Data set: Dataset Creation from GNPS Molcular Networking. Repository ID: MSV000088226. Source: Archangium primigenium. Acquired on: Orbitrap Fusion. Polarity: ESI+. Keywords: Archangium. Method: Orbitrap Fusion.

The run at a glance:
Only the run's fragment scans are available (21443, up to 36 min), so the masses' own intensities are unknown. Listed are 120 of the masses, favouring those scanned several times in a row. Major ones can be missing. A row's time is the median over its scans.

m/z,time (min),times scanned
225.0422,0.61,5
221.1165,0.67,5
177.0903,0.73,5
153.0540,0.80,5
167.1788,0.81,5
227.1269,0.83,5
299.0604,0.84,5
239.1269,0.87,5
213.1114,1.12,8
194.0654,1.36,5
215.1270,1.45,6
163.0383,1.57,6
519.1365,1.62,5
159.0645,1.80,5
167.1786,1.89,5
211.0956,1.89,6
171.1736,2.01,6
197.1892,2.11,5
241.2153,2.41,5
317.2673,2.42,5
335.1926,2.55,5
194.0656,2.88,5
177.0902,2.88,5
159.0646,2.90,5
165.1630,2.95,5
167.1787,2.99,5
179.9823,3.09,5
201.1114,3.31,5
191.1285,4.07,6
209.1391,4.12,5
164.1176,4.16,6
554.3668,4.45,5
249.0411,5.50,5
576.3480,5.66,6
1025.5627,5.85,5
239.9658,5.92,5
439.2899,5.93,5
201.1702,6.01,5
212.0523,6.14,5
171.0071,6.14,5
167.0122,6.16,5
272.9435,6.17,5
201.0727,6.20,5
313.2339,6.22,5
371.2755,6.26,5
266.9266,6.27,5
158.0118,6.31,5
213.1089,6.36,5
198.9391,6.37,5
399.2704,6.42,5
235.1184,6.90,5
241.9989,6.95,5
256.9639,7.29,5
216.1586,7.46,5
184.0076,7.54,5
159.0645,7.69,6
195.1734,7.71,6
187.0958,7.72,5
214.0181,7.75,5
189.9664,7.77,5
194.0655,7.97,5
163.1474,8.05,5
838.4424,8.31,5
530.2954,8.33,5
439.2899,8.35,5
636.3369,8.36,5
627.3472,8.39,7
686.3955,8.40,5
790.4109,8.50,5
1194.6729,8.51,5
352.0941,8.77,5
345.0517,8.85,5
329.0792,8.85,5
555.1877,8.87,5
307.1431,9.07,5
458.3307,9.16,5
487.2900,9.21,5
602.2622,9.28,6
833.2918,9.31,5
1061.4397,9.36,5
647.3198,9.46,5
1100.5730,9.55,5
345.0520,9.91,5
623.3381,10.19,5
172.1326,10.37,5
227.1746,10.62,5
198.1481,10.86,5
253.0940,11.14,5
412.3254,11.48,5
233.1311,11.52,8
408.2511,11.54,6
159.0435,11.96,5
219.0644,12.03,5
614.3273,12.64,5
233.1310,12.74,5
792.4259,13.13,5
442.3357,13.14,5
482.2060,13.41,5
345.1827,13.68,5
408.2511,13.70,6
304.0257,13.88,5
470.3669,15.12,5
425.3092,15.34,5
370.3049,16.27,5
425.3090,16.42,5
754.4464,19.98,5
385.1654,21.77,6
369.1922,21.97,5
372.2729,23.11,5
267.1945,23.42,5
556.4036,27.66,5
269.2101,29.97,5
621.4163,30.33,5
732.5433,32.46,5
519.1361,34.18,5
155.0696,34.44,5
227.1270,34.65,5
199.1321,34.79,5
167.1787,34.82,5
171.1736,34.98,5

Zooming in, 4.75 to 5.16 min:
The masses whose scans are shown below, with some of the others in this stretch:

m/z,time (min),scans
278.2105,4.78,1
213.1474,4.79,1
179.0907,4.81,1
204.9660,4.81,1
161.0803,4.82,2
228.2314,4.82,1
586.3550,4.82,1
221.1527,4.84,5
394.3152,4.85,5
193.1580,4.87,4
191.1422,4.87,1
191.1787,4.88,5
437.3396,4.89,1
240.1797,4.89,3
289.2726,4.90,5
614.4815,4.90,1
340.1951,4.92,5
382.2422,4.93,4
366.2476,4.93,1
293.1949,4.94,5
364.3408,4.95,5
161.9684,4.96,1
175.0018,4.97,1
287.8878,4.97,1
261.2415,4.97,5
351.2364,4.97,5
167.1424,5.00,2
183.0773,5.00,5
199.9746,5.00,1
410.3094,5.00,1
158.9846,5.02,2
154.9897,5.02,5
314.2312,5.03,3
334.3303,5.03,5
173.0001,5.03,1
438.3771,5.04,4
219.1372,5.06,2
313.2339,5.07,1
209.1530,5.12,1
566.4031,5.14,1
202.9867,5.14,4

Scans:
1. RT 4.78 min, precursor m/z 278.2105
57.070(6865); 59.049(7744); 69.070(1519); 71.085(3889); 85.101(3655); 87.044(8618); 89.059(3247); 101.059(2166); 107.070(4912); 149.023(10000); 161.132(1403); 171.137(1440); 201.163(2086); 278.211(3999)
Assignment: Composition C17H28NO2+; not identified further.
Peaks:
  57.070 = C4H9+
  59.049 = C3H7O+
  69.070 = C5H9+
  71.085 = C5H11+
  85.101 = C6H13+
  87.044 = C4H7O2+
  101.059 = C5H9O2+
  161.132 = C12H17+
  171.137 = C10H19O2+
  201.163 = C15H21+ (C2H7NO2 lost)
  278.211 = C17H28NO2+ (precursor)

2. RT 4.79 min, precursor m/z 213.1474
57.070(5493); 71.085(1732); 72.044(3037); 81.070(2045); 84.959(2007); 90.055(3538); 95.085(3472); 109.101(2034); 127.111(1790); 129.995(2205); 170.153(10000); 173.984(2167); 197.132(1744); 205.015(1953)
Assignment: C12H21O3+; most likely C12H20O3 as [M+H]+. No structure assigned. Much of the strong signal is not assigned to this ion.

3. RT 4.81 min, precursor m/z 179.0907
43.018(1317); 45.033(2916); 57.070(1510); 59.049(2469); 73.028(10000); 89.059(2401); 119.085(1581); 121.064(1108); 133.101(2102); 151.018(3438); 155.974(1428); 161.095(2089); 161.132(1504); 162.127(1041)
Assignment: C7H15O5+; most likely C7H14O5 as [M+H]+. No structure assigned.
Peaks:
  43.018 = C2H3O+
  45.033 = C2H5O+
  57.070 = C4H9+
  59.049 = C3H7O+
  73.028 = C3H5O2+
  89.059 = C4H9O2+ (C3H6O3 lost)

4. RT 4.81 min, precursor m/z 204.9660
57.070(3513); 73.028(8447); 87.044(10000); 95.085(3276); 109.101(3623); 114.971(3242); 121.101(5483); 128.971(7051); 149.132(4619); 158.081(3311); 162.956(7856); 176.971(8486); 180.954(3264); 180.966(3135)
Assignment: Precursor loses CO to 176.971, C2H2O to 162.956.

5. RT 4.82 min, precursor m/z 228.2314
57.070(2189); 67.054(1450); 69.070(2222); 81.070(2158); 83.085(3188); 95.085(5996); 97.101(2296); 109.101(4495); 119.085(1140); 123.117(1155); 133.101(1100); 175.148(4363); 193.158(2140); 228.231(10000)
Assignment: C14H30NO+; most likely C14H29NO as [M+H]+. No structure assigned.
Peaks:
  57.070 = C4H9+
  67.054 = C5H7+
  69.070 = C5H9+
  81.070 = C6H9+
  83.085 = C6H11+
  95.085 = C7H11+
  97.101 = C7H13+
  109.101 = C8H13+
  123.117 = C9H15+
  228.231 = C14H30NO+ (precursor)
Possible structures for C14H29NO [M+H]+ (probability):
  2-aminotetradec-3-en-1-ol, CCCCCCCCCCC=CC(N)CO 14%
  none of these 86%

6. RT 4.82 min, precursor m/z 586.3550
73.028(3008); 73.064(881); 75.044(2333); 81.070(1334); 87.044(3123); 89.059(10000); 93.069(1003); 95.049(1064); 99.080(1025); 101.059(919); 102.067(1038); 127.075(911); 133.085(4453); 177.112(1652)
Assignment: Ion formula probably C30H52NO10+.
Peaks:
  73.028 = C3H5O2+
  73.064 = C4H9O+
  75.044 = C3H7O2+
  81.070 = C6H9+
  87.044 = C4H7O2+
  89.059 = C4H9O2+
  93.069 = C7H9+
  95.049 = C6H7O+
  99.080 = C6H11O+
  101.059 = C5H9O2+
  127.075 = C7H11O2+
  133.085 = C6H13O3+
  177.112 = C8H17O4+

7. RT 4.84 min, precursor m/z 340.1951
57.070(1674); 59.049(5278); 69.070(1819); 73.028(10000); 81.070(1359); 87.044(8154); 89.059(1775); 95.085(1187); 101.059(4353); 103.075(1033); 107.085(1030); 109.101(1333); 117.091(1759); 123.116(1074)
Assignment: C14H30NO8+; most likely C14H26O8 as [M+NH4]+. No structure assigned.
Peaks:
  57.070 = C4H9+
  59.049 = C3H7O+
  69.070 = C5H9+
  73.028 = C3H5O2+
  81.070 = C6H9+
  87.044 = C4H7O2+
  89.059 = C4H9O2+
  95.085 = C7H11+
  101.059 = C5H9O2+
  103.075 = C5H11O2+
  107.085 = C8H11+
  109.101 = C8H13+
  117.091 = C6H13O2+
  123.116 = C9H15+

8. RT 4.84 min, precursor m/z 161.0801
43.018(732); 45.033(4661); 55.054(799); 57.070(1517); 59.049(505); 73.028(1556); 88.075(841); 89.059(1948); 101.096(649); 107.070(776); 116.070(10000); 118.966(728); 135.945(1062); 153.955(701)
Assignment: C7H13O4+; most likely C7H12O4 as [M+H]+. No structure assigned. Much of the strong signal is not assigned to this ion.

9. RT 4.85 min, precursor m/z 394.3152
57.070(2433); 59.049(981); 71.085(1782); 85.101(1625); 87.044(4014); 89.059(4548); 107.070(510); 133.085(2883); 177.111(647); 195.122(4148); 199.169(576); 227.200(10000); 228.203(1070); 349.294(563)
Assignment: C20H44NO6+; most likely C20H40O6 as [M+NH4]+. No structure assigned.
Peaks:
  57.070 = C4H9+
  59.049 = C3H7O+
  71.085 = C5H11+
  85.101 = C6H13+
  87.044 = C4H7O2+
  89.059 = C4H9O2+
  107.070 = C4H11O3+
  133.085 = C6H13O3+
  177.111 = C8H17O4+
  195.122 = C8H19O5+
  199.169 = C12H23O2+
  349.294 = C19H41O5+ (CH3NO lost)
Possible structures for C20H40O6 [M+NH4]+ (probability):
  2-[2-[2-(2-hydroxyethoxy)ethoxy]ethoxy]ethyl dodecanoate, CCCCCCCCCCCC(=O)OCCOCCOCCOCCO 27%
  none of these 73%

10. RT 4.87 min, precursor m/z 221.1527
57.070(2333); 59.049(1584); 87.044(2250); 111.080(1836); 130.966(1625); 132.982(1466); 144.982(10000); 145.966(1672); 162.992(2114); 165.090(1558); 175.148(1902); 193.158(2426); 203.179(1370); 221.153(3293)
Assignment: C14H21O2+; most likely C14H20O2 as [M+H]+. No structure assigned.
Peaks:
  57.070 = C4H9+
  59.049 = C3H7O+
  87.044 = C4H7O2+
  111.080 = C7H11O+
  165.090 = C10H13O2+ (C4H8 lost)
  175.148 = C13H19+ (CH2O2 lost)
  193.158 = C13H21O+ (CO lost)
  221.153 = C14H21O2+ (precursor)

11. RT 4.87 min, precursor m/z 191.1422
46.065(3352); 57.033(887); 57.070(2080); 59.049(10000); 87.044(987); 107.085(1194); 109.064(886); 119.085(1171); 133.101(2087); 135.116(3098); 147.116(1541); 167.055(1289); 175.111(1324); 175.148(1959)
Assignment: Composition C13H19O+; not identified further.
Peaks:
  57.033 = C3H5O+
  57.070 = C4H9+
  59.049 = C3H7O+
  107.085 = C8H11+ (C5H8O lost)
  109.064 = C7H9O+ (C6H10 lost)
  119.085 = C9H11+ (C4H8O lost)
  133.101 = C10H13+ (C3H6O lost)
  135.116 = C10H15+ (C3H4O lost)
  147.116 = C11H15+ (C2H4O lost)
  175.111 = C12H15O+ (CH4 lost)

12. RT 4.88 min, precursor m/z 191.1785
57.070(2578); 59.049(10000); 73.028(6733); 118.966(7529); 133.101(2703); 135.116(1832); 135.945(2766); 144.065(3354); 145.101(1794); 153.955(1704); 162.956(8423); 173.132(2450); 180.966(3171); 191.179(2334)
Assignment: Ion formula probably C14H23+. This spectrum alone may not be enough to confirm it. Much of the strong signal is not assigned to this ion.

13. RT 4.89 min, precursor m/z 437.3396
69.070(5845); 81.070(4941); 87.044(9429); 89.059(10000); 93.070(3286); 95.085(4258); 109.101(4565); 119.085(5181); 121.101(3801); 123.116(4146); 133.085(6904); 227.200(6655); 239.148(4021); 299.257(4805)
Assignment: Ion formula probably C30H45O2+.
Peaks:
  69.070 = C5H9+
  81.070 = C6H9+
  87.044 = C4H7O2+
  93.070 = C7H9+
  95.085 = C7H11+
  109.101 = C8H13+
  119.085 = C9H11+
  121.101 = C9H13+
  123.116 = C9H15+
  227.200 = C14H27O2+

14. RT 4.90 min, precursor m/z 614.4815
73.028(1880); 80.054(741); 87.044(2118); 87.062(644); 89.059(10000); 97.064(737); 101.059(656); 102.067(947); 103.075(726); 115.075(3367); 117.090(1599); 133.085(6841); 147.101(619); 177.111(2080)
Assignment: C31H68NO10+; most likely C31H64O10 as [M+NH4]+. No structure assigned.
Peaks:
  73.028 = C3H5O2+
  87.044 = C4H7O2+
  89.059 = C4H9O2+
  97.064 = C6H9O+
  101.059 = C5H9O2+
  103.075 = C5H11O2+
  115.075 = C6H11O2+
  117.090 = C6H13O2+
  133.085 = C6H13O3+
  147.101 = C7H15O3+
  177.111 = C8H17O4+
Possible structures for C31H64O10 [M+NH4]+ (probability):
  CCCCCCCCCCCCCOCCOCCOCCOCCOCCOCCOCCOCCOCCO 34%
  none of these 66%

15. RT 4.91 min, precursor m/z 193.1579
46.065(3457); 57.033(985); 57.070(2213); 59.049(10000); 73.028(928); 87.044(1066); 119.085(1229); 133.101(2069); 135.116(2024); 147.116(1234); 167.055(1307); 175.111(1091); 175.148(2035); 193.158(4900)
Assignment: C13H21O+; most likely C13H20O as [M+H]+. No structure assigned.
Peaks:
  57.033 = C3H5O+
  57.070 = C4H9+
  59.049 = C3H7O+
  119.085 = C9H11+ (C4H10O lost)
  133.101 = C10H13+ (C3H8O lost)
  135.116 = C10H15+ (C3H6O lost)
  147.116 = C11H15+ (C2H6O lost)
  175.148 = C13H19+ (H2O lost)
  193.158 = C13H21O+ (precursor)

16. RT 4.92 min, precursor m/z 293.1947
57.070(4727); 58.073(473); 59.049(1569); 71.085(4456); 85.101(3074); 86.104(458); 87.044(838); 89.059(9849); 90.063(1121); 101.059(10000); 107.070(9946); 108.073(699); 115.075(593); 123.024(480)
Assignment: C14H29O6+; most likely C14H28O6 as [M+H]+. No structure assigned.
Peaks:
  57.070 = C4H9+
  59.049 = C3H7O+
  71.085 = C5H11+
  85.101 = C6H13+
  87.044 = C4H7O2+
  89.059 = C4H9O2+
  101.059 = C5H9O2+
  107.070 = C4H11O3+
  115.075 = C6H11O2+

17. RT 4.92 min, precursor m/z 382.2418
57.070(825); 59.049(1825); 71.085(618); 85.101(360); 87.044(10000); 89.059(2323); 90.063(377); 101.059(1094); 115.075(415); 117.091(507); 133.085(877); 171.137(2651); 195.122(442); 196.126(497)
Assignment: Ion formula probably C17H36NO8+. This spectrum alone may not be enough to confirm it.
Peaks:
  57.070 = C4H9+
  59.049 = C3H7O+
  71.085 = C5H11+
  87.044 = C4H7O2+
  89.059 = C4H9O2+
  101.059 = C5H9O2+
  115.075 = C6H11O2+
  117.091 = C6H13O2+
  133.085 = C6H13O3+
  171.137 = C10H19O2+
  195.122 = C8H19O5+

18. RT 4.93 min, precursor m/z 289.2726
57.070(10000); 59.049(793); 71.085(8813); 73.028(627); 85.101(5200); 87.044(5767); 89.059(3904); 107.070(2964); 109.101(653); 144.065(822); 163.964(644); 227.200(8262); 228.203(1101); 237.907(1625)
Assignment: C17H37O3+; most likely C17H36O3 as [M+H]+. No structure assigned.
Peaks:
  57.070 = C4H9+
  59.049 = C3H7O+
  71.085 = C5H11+
  73.028 = C3H5O2+
  85.101 = C6H13+
  87.044 = C4H7O2+
  107.070 = C4H11O3+
  109.101 = C8H13+
  227.200 = C14H27O2+

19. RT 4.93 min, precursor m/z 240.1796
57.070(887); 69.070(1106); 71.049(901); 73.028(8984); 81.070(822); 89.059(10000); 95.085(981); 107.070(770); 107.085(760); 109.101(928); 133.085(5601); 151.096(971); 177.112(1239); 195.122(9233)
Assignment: C10H26NO5+; most likely C10H22O5 as [M+NH4]+. No structure assigned.
Peaks:
  57.070 = C4H9+
  69.070 = C5H9+
  71.049 = C4H7O+
  73.028 = C3H5O2+
  81.070 = C6H9+
  89.059 = C4H9O2+
  95.085 = C7H11+
  107.070 = C4H11O3+
  107.085 = C8H11+
  109.101 = C8H13+
  151.096 = C6H15O4+ (C4H11NO lost)
  177.112 = C8H17O4+
  195.122 = C8H19O5+ (C2H7N lost)

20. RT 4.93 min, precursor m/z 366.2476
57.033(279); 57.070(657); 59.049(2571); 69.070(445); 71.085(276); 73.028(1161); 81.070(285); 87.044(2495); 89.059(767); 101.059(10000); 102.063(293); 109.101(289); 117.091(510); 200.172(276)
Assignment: C17H36NO7+; most likely C17H32O7 as [M+NH4]+. No structure assigned.
Peaks:
  57.070 = C4H9+
  59.049 = C3H7O+
  69.070 = C5H9+
  73.028 = C3H5O2+
  87.044 = C4H7O2+
  89.059 = C4H9O2+
  101.059 = C5H9O2+
  117.091 = C6H13O2+

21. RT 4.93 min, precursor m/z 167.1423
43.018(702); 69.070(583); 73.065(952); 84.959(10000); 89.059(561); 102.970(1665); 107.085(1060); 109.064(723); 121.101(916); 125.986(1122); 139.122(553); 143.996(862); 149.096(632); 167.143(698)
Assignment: C11H19O+; most likely C11H18O as [M+H]+. No structure assigned. Much of the strong signal is not assigned to this ion.

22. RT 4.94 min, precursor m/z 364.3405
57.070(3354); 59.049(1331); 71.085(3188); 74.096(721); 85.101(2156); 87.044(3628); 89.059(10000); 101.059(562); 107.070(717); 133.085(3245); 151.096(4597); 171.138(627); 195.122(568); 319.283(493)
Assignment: C20H46NO4+; most likely C20H42O4 as [M+NH4]+. No structure assigned.
Peaks:
  57.070 = C4H9+
  59.049 = C3H7O+
  71.085 = C5H11+
  85.101 = C6H13+
  87.044 = C4H7O2+
  101.059 = C5H9O2+
  107.070 = C4H11O3+
  151.096 = C6H15O4+
  171.138 = C10H19O2+
  319.283 = C18H39O4+ (C2H7N lost)
Possible structures for C20H42O4 [M+NH4]+ (probability):
  2-[2-(2-tetradecoxyethoxy)ethoxy]ethanol, CCCCCCCCCCCCCCOCCOCCOCCO 44%
  none of these 56%

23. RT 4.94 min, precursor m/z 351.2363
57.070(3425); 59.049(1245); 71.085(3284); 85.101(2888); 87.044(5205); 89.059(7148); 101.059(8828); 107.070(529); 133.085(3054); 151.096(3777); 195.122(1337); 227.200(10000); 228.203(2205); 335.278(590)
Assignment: C17H35O7+; most likely C17H34O7 as [M+H]+. No structure assigned.
Peaks:
  57.070 = C4H9+
  59.049 = C3H7O+
  71.085 = C5H11+
  85.101 = C6H13+
  87.044 = C4H7O2+
  89.059 = C4H9O2+
  101.059 = C5H9O2+
  107.070 = C4H11O3+
  133.085 = C6H13O3+
  151.096 = C6H15O4+
  195.122 = C8H19O5+
  227.200 = C14H27O2+

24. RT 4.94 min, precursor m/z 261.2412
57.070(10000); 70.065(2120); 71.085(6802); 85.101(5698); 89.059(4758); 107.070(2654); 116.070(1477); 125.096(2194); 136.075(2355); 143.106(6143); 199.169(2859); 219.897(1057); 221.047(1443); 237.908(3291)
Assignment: Small ions: 107.070 C4H11O3+, 89.059 C4H9O2+, 85.101 C6H13+, 71.085 C5H11+, 57.070 C4H9+.

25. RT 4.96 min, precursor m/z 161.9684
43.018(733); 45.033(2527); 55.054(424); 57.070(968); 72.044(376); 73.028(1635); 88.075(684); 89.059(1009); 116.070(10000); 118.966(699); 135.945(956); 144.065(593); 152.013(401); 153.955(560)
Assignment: Not annotated.

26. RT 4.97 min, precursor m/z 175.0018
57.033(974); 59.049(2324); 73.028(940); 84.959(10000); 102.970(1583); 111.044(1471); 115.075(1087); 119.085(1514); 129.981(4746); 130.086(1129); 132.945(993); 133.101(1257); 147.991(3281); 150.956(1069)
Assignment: Probably not a sample metabolite as such: calcium adduct ion, CaC3H7N2O4+.

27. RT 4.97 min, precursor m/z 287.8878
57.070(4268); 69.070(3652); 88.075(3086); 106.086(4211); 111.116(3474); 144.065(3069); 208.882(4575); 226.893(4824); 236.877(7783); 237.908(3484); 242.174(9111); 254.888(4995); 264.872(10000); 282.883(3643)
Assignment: Small ions: 69.070 C5H9+, 57.070 C4H9+.

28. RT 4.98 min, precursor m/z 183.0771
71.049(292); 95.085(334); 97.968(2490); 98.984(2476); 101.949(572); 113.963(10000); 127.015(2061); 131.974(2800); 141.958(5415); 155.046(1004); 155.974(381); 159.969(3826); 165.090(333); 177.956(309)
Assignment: Ion formula probably C6H16O4P+. Much of the strong signal is not assigned to this ion.

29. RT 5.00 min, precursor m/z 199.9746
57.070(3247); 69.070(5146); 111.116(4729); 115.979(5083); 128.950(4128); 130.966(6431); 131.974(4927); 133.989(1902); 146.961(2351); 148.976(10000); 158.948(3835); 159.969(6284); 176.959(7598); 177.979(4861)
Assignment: Reads as inorganic or metal-containing ion.

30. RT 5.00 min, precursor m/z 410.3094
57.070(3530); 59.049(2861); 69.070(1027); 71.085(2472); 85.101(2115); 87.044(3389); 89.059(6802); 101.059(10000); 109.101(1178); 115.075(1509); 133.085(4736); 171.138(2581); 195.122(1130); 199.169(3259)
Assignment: C20H44NO7+; most likely C20H40O7 as [M+NH4]+. No structure assigned.
Peaks:
  57.070 = C4H9+
  59.049 = C3H7O+
  69.070 = C5H9+
  71.085 = C5H11+
  85.101 = C6H13+
  87.044 = C4H7O2+
  89.059 = C4H9O2+
  101.059 = C5H9O2+
  109.101 = C8H13+
  115.075 = C6H11O2+
  133.085 = C6H13O3+
  171.138 = C10H19O2+
  195.122 = C8H19O5+
  199.169 = C12H23O2+

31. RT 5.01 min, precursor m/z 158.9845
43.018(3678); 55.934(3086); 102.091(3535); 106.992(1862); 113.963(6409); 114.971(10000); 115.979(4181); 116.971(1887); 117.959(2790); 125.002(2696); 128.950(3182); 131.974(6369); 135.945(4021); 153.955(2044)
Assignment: Probably not a sample metabolite as such: iron adduct ion, FeC3H7N2O2+.

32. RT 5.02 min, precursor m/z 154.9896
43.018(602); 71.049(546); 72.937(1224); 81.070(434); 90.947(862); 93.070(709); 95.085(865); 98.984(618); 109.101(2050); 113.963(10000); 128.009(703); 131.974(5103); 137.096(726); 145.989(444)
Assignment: Probably not a sample metabolite as such: iron adduct ion, FeC4H7N2O+.

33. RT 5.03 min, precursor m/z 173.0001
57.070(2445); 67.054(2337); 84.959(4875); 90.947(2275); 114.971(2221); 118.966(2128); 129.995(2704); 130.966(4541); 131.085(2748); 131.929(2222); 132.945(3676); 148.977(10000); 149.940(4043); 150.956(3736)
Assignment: Probably not a sample metabolite as such: iron adduct ion, FeC4H9N2O2+. This scan alone may not settle the call.

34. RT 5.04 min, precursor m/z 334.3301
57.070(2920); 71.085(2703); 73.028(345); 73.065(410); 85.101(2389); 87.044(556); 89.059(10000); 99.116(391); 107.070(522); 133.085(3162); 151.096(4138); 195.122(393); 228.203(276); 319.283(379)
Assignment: [M+NH4]+ of C19H40O3; a weak lead is 2-(2-pentadecoxyethoxy)ethanol, CCCCCCCCCCCCCCCOCCOCCO or something close to it.
Peaks:
  57.070 = C4H9+
  71.085 = C5H11+
  73.065 = C4H9O+
  85.101 = C6H13+
  87.044 = C4H7O2+
  107.070 = C4H11O3+

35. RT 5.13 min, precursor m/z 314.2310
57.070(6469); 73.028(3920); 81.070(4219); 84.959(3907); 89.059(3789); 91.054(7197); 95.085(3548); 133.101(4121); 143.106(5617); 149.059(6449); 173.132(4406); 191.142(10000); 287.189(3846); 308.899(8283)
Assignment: Composition C17H32NO4+; not identified further.
Peaks:
  57.070 = C4H9+
  73.028 = C3H5O2+
  81.070 = C6H9+
  91.054 = C7H7+
  95.085 = C7H11+
  133.101 = C10H13+
  143.106 = C8H15O2+
  149.059 = C9H9O2+

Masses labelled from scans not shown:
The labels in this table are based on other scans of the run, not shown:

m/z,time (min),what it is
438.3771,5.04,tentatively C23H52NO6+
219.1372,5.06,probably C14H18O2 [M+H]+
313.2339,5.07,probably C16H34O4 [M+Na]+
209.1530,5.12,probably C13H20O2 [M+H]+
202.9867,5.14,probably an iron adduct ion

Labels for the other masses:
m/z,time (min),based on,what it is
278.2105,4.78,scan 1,C17H28NO2+
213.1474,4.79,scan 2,probably C12H20O3 [M+H]+ (the spectrum may be mixed)
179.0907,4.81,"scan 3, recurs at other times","probably C7H14O5 [M+H]+ (perhaps background, or a peak's tail)"
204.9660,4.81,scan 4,unknown
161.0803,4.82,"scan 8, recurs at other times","probably C7H12O4 [M+H]+ (the spectrum may be mixed) (perhaps background, or a peak's tail)"
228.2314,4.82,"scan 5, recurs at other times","probably C14H29NO [M+H]+ (perhaps background, or a peak's tail)"
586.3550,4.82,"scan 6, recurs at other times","tentatively C30H52NO10+ (perhaps background, or a peak's tail)"
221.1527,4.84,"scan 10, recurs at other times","probably C14H20O2 [M+H]+ (perhaps background, or a peak's tail)"
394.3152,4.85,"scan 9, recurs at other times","probably C20H40O6 [M+NH4]+ (perhaps background, or a peak's tail)"
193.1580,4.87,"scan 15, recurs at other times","probably C13H20O [M+H]+ (perhaps background, or a peak's tail)"
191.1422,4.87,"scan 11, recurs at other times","C13H19O+ (perhaps background, or a peak's tail)"
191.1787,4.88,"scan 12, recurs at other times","tentatively C14H23+ (the spectrum may be mixed) (perhaps background, or a peak's tail)"
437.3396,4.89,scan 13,tentatively C30H45O2+
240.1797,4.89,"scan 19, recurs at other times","probably C10H22O5 [M+NH4]+ (perhaps background, or a peak's tail)"
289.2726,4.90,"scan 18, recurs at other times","probably C17H36O3 [M+H]+ (perhaps background, or a peak's tail)"
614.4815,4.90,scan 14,probably C31H64O10 [M+NH4]+
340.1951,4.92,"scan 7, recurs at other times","probably C14H26O8 [M+NH4]+ (perhaps background, or a peak's tail)"
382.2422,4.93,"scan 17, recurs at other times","tentatively C17H36NO8+ (perhaps background, or a peak's tail)"
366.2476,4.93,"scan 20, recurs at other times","probably C17H32O7 [M+NH4]+ (perhaps background, or a peak's tail)"
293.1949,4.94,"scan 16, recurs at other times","probably C14H28O6 [M+H]+ (perhaps background, or a peak's tail)"
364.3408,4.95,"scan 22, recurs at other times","probably C20H42O4 [M+NH4]+ (perhaps background, or a peak's tail)"
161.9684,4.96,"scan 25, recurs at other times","unknown (perhaps background, or a peak's tail)"
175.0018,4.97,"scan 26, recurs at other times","probably a calcium adduct ion (perhaps background, or a peak's tail)"
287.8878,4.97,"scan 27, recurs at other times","unknown (perhaps background, or a peak's tail)"
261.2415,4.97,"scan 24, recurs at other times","unknown (perhaps background, or a peak's tail)"
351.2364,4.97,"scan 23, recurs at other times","probably C17H34O7 [M+H]+ (perhaps background, or a peak's tail)"
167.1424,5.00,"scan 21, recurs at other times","probably C11H18O [M+H]+ (the spectrum may be mixed) (perhaps background, or a peak's tail)"
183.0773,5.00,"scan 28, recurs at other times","tentatively C6H16O4P+ (the spectrum may be mixed) (perhaps background, or a peak's tail)"
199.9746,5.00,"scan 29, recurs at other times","probably an inorganic or metal-containing ion (perhaps background, or a peak's tail)"
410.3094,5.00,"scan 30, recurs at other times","probably C20H40O7 [M+NH4]+ (perhaps background, or a peak's tail)"
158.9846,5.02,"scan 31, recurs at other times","probably an iron adduct ion (perhaps background, or a peak's tail)"
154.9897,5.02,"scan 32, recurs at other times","probably an iron adduct ion (perhaps background, or a peak's tail)"
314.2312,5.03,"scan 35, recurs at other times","C17H32NO4+ (perhaps background, or a peak's tail)"
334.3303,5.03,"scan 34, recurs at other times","tentatively 2-(2-pentadecoxyethoxy)ethanol or an isomer, C19H40O3 [M+NH4]+, usually a lab contaminant (perhaps background, or a peak's tail)"
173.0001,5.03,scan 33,probably an iron adduct ion
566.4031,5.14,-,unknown